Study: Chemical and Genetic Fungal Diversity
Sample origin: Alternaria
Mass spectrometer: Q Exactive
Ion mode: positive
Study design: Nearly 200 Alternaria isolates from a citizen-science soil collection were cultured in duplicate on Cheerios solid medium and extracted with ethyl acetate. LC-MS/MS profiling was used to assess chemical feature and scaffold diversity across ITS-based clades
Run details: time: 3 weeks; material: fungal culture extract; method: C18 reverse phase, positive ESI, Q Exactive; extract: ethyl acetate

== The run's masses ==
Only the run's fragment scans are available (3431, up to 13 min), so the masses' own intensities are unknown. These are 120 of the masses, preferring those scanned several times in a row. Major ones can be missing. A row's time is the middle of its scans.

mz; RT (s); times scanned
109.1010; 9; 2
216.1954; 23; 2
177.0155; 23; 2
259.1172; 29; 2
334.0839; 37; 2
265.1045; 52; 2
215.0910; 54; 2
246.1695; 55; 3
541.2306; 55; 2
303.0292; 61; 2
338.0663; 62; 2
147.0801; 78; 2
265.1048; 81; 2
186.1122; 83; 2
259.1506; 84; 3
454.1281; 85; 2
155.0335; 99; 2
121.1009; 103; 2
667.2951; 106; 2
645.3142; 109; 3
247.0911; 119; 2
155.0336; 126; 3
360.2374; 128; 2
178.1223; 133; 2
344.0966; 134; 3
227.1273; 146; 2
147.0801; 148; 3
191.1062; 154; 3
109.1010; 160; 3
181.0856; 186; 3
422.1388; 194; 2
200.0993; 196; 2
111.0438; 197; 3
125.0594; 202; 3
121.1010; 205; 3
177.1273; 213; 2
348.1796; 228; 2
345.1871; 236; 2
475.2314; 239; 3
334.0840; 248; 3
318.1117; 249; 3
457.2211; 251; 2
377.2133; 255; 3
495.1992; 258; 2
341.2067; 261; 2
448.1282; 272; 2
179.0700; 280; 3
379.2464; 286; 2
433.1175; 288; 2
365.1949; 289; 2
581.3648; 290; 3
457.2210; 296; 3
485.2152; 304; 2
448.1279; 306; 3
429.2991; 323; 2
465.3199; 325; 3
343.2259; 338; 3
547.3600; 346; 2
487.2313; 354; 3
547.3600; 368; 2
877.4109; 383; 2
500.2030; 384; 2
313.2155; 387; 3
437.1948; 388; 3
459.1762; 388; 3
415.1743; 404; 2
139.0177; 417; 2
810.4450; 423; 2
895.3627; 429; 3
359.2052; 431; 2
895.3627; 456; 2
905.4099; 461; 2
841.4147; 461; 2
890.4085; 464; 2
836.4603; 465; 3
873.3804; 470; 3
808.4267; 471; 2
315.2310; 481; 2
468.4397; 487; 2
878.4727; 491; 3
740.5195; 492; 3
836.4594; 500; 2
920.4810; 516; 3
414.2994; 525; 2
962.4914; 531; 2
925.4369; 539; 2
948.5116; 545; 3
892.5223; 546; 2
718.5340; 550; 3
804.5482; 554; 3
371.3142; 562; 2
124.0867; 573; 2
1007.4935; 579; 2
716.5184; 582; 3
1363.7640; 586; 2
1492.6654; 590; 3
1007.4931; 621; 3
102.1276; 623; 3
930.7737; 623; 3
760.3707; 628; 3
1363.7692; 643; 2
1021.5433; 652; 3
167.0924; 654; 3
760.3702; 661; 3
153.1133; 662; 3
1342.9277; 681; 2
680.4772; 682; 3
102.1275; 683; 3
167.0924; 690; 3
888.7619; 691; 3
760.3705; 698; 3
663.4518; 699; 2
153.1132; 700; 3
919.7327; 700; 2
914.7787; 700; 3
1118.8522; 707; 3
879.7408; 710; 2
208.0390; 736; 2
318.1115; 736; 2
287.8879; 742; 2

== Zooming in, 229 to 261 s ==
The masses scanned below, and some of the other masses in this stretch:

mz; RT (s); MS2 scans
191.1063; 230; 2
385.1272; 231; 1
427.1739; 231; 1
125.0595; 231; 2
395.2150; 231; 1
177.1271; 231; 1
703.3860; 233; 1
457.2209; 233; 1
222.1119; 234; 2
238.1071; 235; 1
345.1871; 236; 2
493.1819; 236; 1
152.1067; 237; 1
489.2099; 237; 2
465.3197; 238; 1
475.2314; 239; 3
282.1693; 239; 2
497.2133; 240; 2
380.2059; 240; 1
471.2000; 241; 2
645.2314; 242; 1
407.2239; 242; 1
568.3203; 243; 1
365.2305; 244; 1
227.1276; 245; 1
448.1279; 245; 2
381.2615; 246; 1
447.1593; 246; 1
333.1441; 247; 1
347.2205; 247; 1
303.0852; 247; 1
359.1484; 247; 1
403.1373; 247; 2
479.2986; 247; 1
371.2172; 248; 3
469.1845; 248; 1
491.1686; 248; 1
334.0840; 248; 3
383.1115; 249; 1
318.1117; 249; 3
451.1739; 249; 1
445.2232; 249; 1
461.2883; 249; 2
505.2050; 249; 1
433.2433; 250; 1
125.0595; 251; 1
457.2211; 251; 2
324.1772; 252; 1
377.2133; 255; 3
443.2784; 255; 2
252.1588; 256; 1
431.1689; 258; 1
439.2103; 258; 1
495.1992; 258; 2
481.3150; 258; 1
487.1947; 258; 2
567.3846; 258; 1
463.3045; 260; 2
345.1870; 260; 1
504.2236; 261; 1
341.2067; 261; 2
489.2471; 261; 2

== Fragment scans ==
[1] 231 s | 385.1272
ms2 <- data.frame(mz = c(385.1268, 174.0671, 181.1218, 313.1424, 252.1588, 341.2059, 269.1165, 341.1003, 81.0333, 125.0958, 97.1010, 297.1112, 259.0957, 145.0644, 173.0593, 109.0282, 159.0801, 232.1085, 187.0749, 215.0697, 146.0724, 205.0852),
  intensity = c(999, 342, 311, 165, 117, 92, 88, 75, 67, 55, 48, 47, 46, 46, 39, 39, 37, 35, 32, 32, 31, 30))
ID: Tentative composition C21H21O7+. Confidence 0.77.
Assigned peaks:
  81.0333: C5H5O+
  97.1010: C7H13+
  109.0282: C6H5O2+
  125.0958: C8H13O+
  145.0644: C10H9O+
  159.0801: C11H11O+
  173.0593: C11H9O2+
  174.0671: C11H10O2+•
  187.0749: C12H11O2+
  205.0852: C12H13O3+
  215.0697: C13H11O3+
  232.1085: C14H16O3+•
  259.0957: C15H15O4+
  269.1165: C17H17O3+
  297.1112: C18H17O4+ loss of C3H4O3
  313.1424: C19H21O4+ loss of C2O3
  341.1003: C19H17O6+ loss of C2H4O
  385.1268: C21H21O7+ precursor

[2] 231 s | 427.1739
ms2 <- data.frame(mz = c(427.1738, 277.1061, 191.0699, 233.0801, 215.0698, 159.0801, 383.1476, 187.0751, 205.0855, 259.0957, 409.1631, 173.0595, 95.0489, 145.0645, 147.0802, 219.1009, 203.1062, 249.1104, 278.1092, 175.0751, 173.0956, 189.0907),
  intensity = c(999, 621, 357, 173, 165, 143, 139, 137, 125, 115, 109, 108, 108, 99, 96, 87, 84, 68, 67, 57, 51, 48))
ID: Composition C24H27O7+; not identified further. Confidence 0.94.
Assigned peaks:
  95.0489: C6H7O+
  145.0645: C10H9O+
  147.0802: C10H11O+
  159.0801: C11H11O+
  173.0595: C11H9O2+
  173.0956: C12H13O+
  175.0751: C11H11O2+
  187.0751: C12H11O2+
  189.0907: C12H13O2+
  191.0699: C11H11O3+
  203.1062: C13H15O2+
  205.0855: C12H13O3+
  215.0698: C13H11O3+
  219.1009: C13H15O3+
  233.0801: C13H13O4+
  259.0957: C15H15O4+
  277.1061: C15H17O5+
  383.1476: C22H23O6+ loss of C2H4O
  409.1631: C24H25O6+ loss of H2O
  427.1738: C24H27O7+ precursor

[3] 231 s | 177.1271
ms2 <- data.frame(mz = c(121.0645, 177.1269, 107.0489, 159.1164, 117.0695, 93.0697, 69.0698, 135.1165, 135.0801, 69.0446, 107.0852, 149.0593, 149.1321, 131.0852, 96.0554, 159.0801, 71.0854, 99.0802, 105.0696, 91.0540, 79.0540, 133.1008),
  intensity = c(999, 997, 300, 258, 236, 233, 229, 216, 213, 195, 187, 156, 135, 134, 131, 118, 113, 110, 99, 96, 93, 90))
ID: Composition C12H17O+; not identified further. Confidence 1.00.
Assigned peaks:
  69.0698: C5H9+
  71.0854: C5H11+
  79.0540: C6H7+ loss of C6H10O
  91.0540: C7H7+ loss of C5H10O
  93.0697: C7H9+ loss of C5H8O
  99.0802: C6H11O+ loss of C6H6
  105.0696: C8H9+ loss of C4H8O
  107.0489: C7H7O+ loss of C5H10
  107.0852: C8H11+ loss of C4H6O
  117.0695: C9H9+ loss of C3H8O
  121.0645: C8H9O+ loss of C4H8
  131.0852: C10H11+ loss of C2H6O
  133.1008: C10H13+ loss of C2H4O
  135.0801: C9H11O+ loss of C3H6
  135.1165: C10H15+ loss of C2H2O
  149.1321: C11H17+ loss of CO
  159.1164: C12H15+ loss of H2O
  177.1269: C12H17O+ precursor

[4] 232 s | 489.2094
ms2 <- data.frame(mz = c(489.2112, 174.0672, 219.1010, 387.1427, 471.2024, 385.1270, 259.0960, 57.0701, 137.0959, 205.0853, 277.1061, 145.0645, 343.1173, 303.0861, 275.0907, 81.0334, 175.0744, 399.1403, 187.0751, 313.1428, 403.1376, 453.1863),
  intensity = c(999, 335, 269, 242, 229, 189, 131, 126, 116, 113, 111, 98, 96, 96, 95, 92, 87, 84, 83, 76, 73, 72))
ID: Composition C26H33O9+; not identified further. Confidence 0.98.
Assigned peaks:
  57.0701: C4H9+
  81.0334: C5H5O+
  137.0959: C9H13O+
  145.0645: C10H9O+
  174.0672: C11H10O2+•
  175.0744: C11H11O2+
  187.0751: C12H11O2+
  205.0853: C12H13O3+
  219.1010: C13H15O3+
  259.0960: C15H15O4+
  275.0907: C15H15O5+
  277.1061: C15H17O5+
  303.0861: C16H15O6+
  313.1428: C19H21O4+
  343.1173: C19H19O6+
  385.1270: C21H21O7+
  387.1427: C21H23O7+
  403.1376: C21H23O8+ loss of C5H10O
  489.2112: C26H33O9+ precursor

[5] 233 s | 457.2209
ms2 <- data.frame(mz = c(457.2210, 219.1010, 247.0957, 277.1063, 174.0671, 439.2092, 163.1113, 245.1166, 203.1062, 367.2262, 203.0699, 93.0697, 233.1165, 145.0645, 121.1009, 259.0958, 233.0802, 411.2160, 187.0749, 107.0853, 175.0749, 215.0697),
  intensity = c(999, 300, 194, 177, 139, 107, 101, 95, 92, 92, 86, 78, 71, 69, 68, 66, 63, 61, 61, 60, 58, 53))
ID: Composition C26H33O7+; not identified further. Confidence 0.99.
Assigned peaks:
  93.0697: C7H9+
  107.0853: C8H11+
  145.0645: C10H9O+
  163.1113: C11H15O+
  174.0671: C11H10O2+•
  175.0749: C11H11O2+
  187.0749: C12H11O2+
  203.0699: C12H11O3+
  203.1062: C13H15O2+
  215.0697: C13H11O3+
  219.1010: C13H15O3+
  233.0802: C13H13O4+
  233.1165: C14H17O3+
  245.1166: C15H17O3+
  247.0957: C14H15O4+
  259.0958: C15H15O4+
  277.1063: C15H17O5+
  367.2262: C24H31O3+ loss of C2H2O4
  411.2160: C25H31O5+ loss of CH2O2
  439.2092: C26H31O6+ loss of H2O
  457.2210: C26H33O7+ precursor

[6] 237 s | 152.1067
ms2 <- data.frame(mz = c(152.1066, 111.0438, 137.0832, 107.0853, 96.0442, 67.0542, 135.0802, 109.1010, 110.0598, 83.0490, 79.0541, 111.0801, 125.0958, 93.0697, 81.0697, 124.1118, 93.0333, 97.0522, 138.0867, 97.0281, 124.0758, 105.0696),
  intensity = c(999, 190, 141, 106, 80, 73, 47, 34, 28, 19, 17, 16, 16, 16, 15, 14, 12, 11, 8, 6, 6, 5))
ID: Ion C9H14NO+, likely [M+H]+ of C9H13NO; structure open. Confidence 0.72.
Candidates for C9H13NO [M+H]+, with the chance of each:
  3-methyl-2,3,4,4a,5,7a-hexahydrocyclopenta[c]pyridin-1-one, CC1CC2CC=CC2C(=O)N1, p=0.04
  3-methyl-1,4,5,6,7,7a-hexahydroindol-2-one, CC1=C2CCCCC2NC1=O, p=0.04
  4-amino-2,3,6-trimethylphenol, Cc1cc(N)c(C)c(C)c1O, p=0.04
  not listed, p=0.88
Assigned peaks:
  67.0542: C5H7+ loss of C4H7NO
  79.0541: C6H7+ loss of C3H7NO
  81.0697: C6H9+ loss of C3H5NO
  83.0490: C5H7O+ loss of C4H7N
  93.0333: C6H5O+ loss of C3H9N
  93.0697: C7H9+ loss of C2H5NO
  96.0442: C5H6NO+ loss of C4H8
  107.0853: C8H11+ loss of CH3NO
  109.1010: C8H13+ loss of HNCO
  110.0598: C6H8NO+ loss of C3H6
  111.0801: C7H11O+ loss of C2H3N
  124.1118: C8H14N+ loss of CO
  125.0958: C8H13O+ loss of HCN
  135.0802: C9H11O+ loss of NH3
  137.0832: C8H11NO+•
  152.1066: C9H14NO+ precursor

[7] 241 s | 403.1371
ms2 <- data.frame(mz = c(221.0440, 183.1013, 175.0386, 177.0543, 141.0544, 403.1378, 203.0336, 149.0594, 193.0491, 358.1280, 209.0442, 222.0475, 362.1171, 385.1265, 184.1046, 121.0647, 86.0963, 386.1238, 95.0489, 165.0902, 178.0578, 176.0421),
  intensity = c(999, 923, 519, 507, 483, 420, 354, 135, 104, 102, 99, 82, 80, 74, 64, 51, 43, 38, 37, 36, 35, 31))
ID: Ion C21H23O8+, likely [M+H]+ of C21H22O8; structure open. Confidence 0.92.
Assigned peaks:
  121.0647: C8H9O+
  141.0544: C7H9O3+
  149.0594: C9H9O2+
  175.0386: C10H7O3+
  177.0543: C10H9O3+
  183.1013: C10H15O3+
  193.0491: C10H9O4+
  203.0336: C11H7O4+
  209.0442: C10H9O5+
  221.0440: C11H9O5+
  385.1265: C21H21O7+ loss of H2O
  403.1378: C21H23O8+ precursor

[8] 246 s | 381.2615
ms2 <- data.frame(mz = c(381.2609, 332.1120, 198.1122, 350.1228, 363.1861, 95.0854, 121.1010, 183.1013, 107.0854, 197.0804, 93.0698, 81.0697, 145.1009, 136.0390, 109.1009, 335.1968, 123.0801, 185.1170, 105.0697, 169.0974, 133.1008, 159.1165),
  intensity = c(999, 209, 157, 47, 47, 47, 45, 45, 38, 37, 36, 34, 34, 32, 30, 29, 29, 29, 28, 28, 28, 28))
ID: Small ions: 169.0974 C8H13N2O2+, 159.1165 C12H15+, 145.1009 C11H13+, 133.1008 C10H13+, 123.0801 C8H11O+, 109.1009 C8H13+, 107.0854 C8H11+, 105.0697 C8H9+, 95.0854 C7H11+, 93.0698 C7H9+, 81.0697 C6H9+.

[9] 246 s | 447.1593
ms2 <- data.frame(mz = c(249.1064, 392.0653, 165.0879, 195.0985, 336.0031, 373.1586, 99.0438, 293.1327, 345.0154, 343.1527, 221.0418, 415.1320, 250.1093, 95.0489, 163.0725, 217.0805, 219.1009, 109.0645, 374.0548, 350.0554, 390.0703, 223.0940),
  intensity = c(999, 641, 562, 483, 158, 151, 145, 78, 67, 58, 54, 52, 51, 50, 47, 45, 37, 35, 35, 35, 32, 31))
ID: Losses from the precursor: C2H2O3 to 373.1586. Small ions: 99.0438 C5H7O2+.

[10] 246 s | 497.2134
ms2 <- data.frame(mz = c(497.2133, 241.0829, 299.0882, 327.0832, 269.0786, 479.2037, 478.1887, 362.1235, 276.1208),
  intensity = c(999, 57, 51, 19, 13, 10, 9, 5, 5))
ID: Ion C26H34NaO8+, likely [M+Na]+ of C26H34O8; structure open. Confidence 0.96.
Assigned peaks:
  241.0829: C13H14NaO3+
  269.0786: C14H14NaO4+
  299.0882: C15H16NaO5+
  327.0832: C16H16NaO6+
  479.2037: C26H32NaO7+ loss of H2O
  497.2133: C26H34NaO8+ precursor

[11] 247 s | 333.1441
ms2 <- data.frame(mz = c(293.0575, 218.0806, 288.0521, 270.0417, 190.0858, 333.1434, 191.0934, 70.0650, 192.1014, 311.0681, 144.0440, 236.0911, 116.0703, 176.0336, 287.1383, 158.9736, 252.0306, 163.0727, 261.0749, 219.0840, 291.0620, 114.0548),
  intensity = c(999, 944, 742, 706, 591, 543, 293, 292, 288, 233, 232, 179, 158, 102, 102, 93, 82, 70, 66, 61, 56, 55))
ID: Likely calcium adduct ion: CaC11H25N4O5+. Confidence 0.56.

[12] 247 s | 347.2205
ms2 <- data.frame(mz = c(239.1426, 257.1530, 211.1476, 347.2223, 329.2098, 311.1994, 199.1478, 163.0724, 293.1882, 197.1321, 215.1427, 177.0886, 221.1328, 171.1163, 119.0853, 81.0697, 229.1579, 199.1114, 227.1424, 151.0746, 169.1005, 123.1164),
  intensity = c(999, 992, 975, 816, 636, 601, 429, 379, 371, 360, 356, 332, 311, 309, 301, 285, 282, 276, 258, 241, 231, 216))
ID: Composition C21H31O4+; not identified further. Confidence 1.00.
Assigned peaks:
  81.0697: C6H9+
  119.0853: C9H11+
  123.1164: C9H15+
  151.0746: C9H11O2+
  169.1005: C13H13+
  171.1163: C13H15+
  197.1321: C15H17+
  199.1114: C14H15O+
  199.1478: C15H19+
  211.1476: C16H19+
  215.1427: C15H19O+
  227.1424: C16H19O+
  229.1579: C16H21O+
  257.1530: C17H21O2+ loss of C4H10O2
  311.1994: C21H27O2+ loss of 2 H2O
  329.2098: C21H29O3+ loss of H2O
  347.2223: C21H31O4+ precursor

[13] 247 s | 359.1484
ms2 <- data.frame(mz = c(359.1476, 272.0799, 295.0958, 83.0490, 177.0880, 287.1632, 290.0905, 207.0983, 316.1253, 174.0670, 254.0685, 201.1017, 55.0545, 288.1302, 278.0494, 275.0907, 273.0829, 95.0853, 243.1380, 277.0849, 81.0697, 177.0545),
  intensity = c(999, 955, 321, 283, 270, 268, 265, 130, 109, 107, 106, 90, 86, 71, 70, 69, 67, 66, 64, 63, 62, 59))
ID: Composition C20H23O6+; not identified further. This scan alone may not settle the call.

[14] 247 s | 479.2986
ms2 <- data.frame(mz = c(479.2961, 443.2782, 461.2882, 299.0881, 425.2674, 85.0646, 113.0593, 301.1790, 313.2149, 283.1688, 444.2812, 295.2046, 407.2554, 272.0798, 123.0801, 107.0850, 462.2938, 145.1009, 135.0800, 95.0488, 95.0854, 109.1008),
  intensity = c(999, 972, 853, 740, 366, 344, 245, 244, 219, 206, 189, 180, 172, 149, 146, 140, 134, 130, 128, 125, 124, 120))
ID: Losses from the precursor: H2O to 461.2882, 2 H2O to 443.2782, 3 H2O to 425.2674. Small ions: 145.1009 C11H13+, 135.0800 C9H11O+, 123.0801 C8H11O+, 113.0593 C6H9O2+, 109.1008 C8H13+, 107.0850 C8H11+, 95.0854 C7H11+, 95.0488 C6H7O+, 85.0646 C5H9O+.

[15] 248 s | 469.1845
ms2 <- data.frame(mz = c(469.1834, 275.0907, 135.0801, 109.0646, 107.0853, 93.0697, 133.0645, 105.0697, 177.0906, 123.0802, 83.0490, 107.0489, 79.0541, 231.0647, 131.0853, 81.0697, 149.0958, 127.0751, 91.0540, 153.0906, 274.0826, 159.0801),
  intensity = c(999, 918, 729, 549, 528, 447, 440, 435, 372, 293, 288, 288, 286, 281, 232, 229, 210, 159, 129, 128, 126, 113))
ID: Composition C26H29O8+; not identified further. Confidence 0.94.
Assigned peaks:
  79.0541: C6H7+
  81.0697: C6H9+
  83.0490: C5H7O+
  91.0540: C7H7+
  93.0697: C7H9+
  105.0697: C8H9+
  107.0489: C7H7O+
  107.0853: C8H11+
  109.0646: C7H9O+
  123.0802: C8H11O+
  127.0751: C7H11O2+
  131.0853: C10H11+
  133.0645: C9H9O+
  135.0801: C9H11O+
  149.0958: C10H13O+
  153.0906: C9H13O2+
  159.0801: C11H11O+
  177.0906: C11H13O2+
  231.0647: C13H11O4+
  274.0826: C15H14O5+•
  275.0907: C15H15O5+
  469.1834: C26H29O8+ precursor

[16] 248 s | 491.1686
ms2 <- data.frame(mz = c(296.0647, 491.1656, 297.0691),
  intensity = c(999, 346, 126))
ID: Tentative composition C26H28NaO8+. This ion alone may not settle the call. Confidence 0.85.
Assigned peaks:
  296.0647: C15H13NaO5+•
  491.1656: C26H28NaO8+ precursor

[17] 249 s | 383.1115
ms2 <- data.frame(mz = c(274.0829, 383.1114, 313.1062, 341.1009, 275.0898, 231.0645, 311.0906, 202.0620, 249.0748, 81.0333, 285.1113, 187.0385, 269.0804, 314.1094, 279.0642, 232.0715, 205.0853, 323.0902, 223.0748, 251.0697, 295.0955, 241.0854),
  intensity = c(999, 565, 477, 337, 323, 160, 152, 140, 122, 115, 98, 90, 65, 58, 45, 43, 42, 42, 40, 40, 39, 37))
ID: Composition C21H19O7+; not identified further. Confidence 0.94.
Assigned peaks:
  81.0333: C5H5O+
  187.0385: C11H7O3+
  202.0620: C12H10O3+•
  205.0853: C12H13O3+
  223.0748: C15H11O2+
  231.0645: C13H11O4+
  249.0748: C13H13O5+
  251.0697: C16H11O3+
  269.0804: C16H13O4+
  274.0829: C15H14O5+•
  279.0642: C17H11O4+
  285.1113: C17H17O4+ loss of C4H2O3
  311.0906: C18H15O5+ loss of C3H4O2
  313.1062: C18H17O5+ loss of C3H2O2
  323.0902: C19H15O5+ loss of C2H4O2
  341.1009: C19H17O6+ loss of C2H2O
  383.1114: C21H19O7+ precursor

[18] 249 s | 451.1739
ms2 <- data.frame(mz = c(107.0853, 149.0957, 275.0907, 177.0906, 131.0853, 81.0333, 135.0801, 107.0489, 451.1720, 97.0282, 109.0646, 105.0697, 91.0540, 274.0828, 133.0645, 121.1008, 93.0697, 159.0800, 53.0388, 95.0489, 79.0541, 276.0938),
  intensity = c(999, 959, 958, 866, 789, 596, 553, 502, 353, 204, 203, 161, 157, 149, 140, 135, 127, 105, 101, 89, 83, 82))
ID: Tentative composition C26H27O7+. Confidence 0.65.
Assigned peaks:
  53.0388: C4H5+
  79.0541: C6H7+
  81.0333: C5H5O+
  91.0540: C7H7+
  93.0697: C7H9+
  95.0489: C6H7O+
  97.0282: C5H5O2+
  105.0697: C8H9+
  107.0489: C7H7O+
  107.0853: C8H11+
  109.0646: C7H9O+
  131.0853: C10H11+
  133.0645: C9H9O+
  135.0801: C9H11O+
  149.0957: C10H13O+
  159.0800: C11H11O+
  177.0906: C11H13O2+
  274.0828: C15H14O5+•
  275.0907: C15H15O5+
  451.1720: C26H27O7+ precursor

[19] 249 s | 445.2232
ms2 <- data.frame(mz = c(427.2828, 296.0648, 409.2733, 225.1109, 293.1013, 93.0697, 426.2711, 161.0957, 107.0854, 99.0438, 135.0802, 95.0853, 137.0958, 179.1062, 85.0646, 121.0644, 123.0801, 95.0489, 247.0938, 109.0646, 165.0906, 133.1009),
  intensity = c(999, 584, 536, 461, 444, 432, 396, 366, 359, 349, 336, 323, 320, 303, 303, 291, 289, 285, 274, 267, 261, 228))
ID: Small ions: 137.0958 C9H13O+, 135.0802 C9H11O+, 133.1009 C10H13+, 123.0801 C8H11O+, 121.0644 C8H9O+, 109.0646 C7H9O+, 107.0854 C8H11+, 99.0438 C5H7O2+, 95.0853 C7H11+, 95.0489 C6H7O+, 93.0697 C7H9+, 85.0646 C5H9O+.

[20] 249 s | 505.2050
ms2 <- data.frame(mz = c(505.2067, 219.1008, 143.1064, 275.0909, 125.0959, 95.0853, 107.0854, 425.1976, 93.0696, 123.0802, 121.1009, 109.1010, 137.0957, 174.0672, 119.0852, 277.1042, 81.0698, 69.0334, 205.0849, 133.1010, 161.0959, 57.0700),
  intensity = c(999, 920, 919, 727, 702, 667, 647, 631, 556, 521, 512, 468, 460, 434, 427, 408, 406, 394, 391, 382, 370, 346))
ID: Small ions: 143.1064 C8H15O2+, 137.0957 C9H13O+, 133.1010 C10H13+, 125.0959 C8H13O+, 123.0802 C8H11O+, 119.0852 C9H11+, 109.1010 C8H13+, 107.0854 C8H11+, 95.0853 C7H11+, 93.0696 C7H9+, 81.0698 C6H9+, 69.0334 C4H5O+, 57.0700 C4H9+.

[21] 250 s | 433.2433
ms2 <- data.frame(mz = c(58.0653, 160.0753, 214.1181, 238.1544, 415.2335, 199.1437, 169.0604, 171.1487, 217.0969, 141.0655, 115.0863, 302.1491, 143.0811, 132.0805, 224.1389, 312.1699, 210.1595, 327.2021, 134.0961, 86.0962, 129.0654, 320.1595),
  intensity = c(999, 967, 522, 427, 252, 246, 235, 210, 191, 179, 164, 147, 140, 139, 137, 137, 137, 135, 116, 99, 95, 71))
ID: Tentatively CC(C)CC1NC(=O)C(C)N(C)C(=O)CNC(=O)C(C(O)c2ccccc2)N(C)C1=O or a related isomer (C22H32N4O5, [M+H]+). Confidence 0.66. Class: Carboxylic acids and derivatives.
Assigned peaks:
  58.0653: C3H8N+
  86.0962: C5H12N+
  115.0863: C5H11N2O+
  129.0654: C5H9N2O2+
  132.0805: C9H10N+
  134.0961: C9H12N+
  141.0655: C6H9N2O2+
  143.0811: C6H11N2O2+
  160.0753: C10H10NO+
  169.0604: C7H9N2O3+
  171.1487: C9H19N2O+
  199.1437: C10H19N2O2+
  210.1595: C11H20N3O+
  214.1181: C9H16N3O3+
  217.0969: C12H13N2O2+
  224.1389: C11H18N3O2+
  238.1544: C12H20N3O2+
  302.1491: C16H20N3O3+
  312.1699: C18H22N3O2+
  320.1595: C16H22N3O4+
  327.2021: C15H27N4O4+
  415.2335: C22H31N4O4+ loss of H2O

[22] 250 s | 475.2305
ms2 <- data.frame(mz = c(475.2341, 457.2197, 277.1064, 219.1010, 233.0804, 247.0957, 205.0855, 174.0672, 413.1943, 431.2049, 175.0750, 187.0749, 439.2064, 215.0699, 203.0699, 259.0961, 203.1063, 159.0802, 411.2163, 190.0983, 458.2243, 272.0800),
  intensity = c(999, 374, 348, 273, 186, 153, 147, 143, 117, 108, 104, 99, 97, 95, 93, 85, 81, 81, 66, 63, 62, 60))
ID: Comes out with scan 10, and the two masses fit one molecule, C26H34O8, as [M+Na]+ there and [M+H]+ here. That would make the ion C26H35O8+.
Assigned peaks:
  159.0802: C11H11O+
  174.0672: C11H10O2+•
  175.0750: C11H11O2+
  187.0749: C12H11O2+
  190.0983: C12H14O2+•
  203.0699: C12H11O3+
  203.1063: C13H15O2+
  205.0855: C12H13O3+
  215.0699: C13H11O3+
  219.1010: C13H15O3+
  233.0804: C13H13O4+
  247.0957: C14H15O4+
  259.0961: C15H15O4+
  277.1064: C15H17O5+
  411.2163: C25H31O5+ loss of CH2O2 + H2O
  413.1943: C24H29O6+ loss of C2H6O2
  431.2049: C24H31O7+ loss of C2H4O
  457.2197: C26H33O7+ loss of H2O
  475.2341: C26H35O8+ precursor

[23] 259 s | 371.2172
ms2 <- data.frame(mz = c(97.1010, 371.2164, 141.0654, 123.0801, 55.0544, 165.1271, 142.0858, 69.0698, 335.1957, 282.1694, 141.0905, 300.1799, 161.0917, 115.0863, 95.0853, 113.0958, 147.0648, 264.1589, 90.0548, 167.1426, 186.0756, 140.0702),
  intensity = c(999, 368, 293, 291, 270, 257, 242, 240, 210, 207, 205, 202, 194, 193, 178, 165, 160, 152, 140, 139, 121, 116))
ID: Level 4: C18H30N2O6 | [M+H]+.
Assigned peaks:
  55.0544: C4H7+
  69.0698: C5H9+
  90.0548: C3H8NO2+
  95.0853: C7H11+
  97.1010: C7H13+
  113.0958: C7H13O+
  115.0863: C5H11N2O+
  123.0801: C8H11O+
  140.0702: C7H10NO2+
  141.0654: C6H9N2O2+
  141.0905: C8H13O2+
  142.0858: C7H12NO2+
  147.0648: C6H11O4+
  161.0917: C6H13N2O3+
  165.1271: C11H17O+
  167.1426: C11H19O+
  186.0756: C8H12NO4+
  264.1589: C15H22NO3+
  282.1694: C15H24NO4+ loss of C3H7NO2
  300.1799: C15H26NO5+ loss of C3H5NO
  335.1957: C18H27N2O4+ loss of 2 H2O
  371.2164: C18H31N2O6+ precursor

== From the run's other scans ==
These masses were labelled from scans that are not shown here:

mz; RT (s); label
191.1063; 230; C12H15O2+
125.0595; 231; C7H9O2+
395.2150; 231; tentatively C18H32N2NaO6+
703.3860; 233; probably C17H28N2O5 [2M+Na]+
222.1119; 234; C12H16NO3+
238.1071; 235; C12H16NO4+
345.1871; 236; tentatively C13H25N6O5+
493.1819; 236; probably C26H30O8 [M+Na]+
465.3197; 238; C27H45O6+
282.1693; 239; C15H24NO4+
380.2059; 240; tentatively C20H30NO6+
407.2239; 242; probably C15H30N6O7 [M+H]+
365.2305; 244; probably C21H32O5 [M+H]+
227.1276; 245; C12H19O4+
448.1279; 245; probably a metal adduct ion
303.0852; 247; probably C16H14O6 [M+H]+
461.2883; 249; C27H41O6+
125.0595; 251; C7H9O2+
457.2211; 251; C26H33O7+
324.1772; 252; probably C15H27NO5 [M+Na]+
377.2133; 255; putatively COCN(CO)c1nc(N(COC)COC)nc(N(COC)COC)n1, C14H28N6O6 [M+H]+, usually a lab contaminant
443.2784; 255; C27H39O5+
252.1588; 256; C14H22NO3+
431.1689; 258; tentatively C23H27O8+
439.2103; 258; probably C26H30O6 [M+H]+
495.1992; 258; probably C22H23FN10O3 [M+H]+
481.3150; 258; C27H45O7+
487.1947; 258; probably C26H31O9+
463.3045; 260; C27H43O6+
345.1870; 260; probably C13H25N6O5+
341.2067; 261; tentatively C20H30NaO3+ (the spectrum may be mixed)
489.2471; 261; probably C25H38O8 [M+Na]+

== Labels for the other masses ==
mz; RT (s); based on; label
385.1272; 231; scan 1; tentatively C21H21O7+
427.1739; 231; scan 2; C24H27O7+
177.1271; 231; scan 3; C12H17O+
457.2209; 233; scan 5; C26H33O7+
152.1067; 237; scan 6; probably C9H13NO [M+H]+
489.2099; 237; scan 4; C26H33O9+
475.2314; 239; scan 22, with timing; probably [M+H]+ of the molecule that gives 497.2133 (C26H34O8)
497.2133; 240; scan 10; probably C26H34O8 [M+Na]+
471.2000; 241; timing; probably [M+H]+ of the molecule that gives 493.1819 (C26H30O8)
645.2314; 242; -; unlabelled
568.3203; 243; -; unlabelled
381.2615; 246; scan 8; unlabelled
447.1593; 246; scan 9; unlabelled
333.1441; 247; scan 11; probably a calcium adduct ion
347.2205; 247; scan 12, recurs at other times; C21H31O4+ (perhaps background, or a peak's tail)
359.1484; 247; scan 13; probably C20H23O6+
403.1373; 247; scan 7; probably C21H22O8 [M+H]+
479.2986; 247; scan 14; unlabelled
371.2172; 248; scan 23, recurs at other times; probably C18H30N2O6 [M+H]+ (perhaps background, or a peak's tail)
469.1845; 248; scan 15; C26H29O8+
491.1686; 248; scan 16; tentatively C26H28NaO8+
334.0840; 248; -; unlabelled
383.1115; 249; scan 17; C21H19O7+
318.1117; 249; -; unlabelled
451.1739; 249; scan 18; tentatively C26H27O7+
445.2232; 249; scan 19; unlabelled
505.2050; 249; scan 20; unlabelled
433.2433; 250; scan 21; tentatively CC(C)CC1NC(=O)C(C)N(C)C(=O)CNC(=O)C(C(O)c2ccccc2)N(C)C1=O or an isomer, C22H32N4O5 [M+H]+
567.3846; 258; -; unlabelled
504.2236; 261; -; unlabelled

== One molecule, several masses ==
- At 236 s, 2 masses probably come from one molecule, C26H30O8: 493.1819 [M+Na]+ and 471.2000 [M+H]+.
- At 240 s, 2 masses probably come from one molecule, C26H34O8: 497.2133 [M+Na]+ and 475.2314 [M+H]+.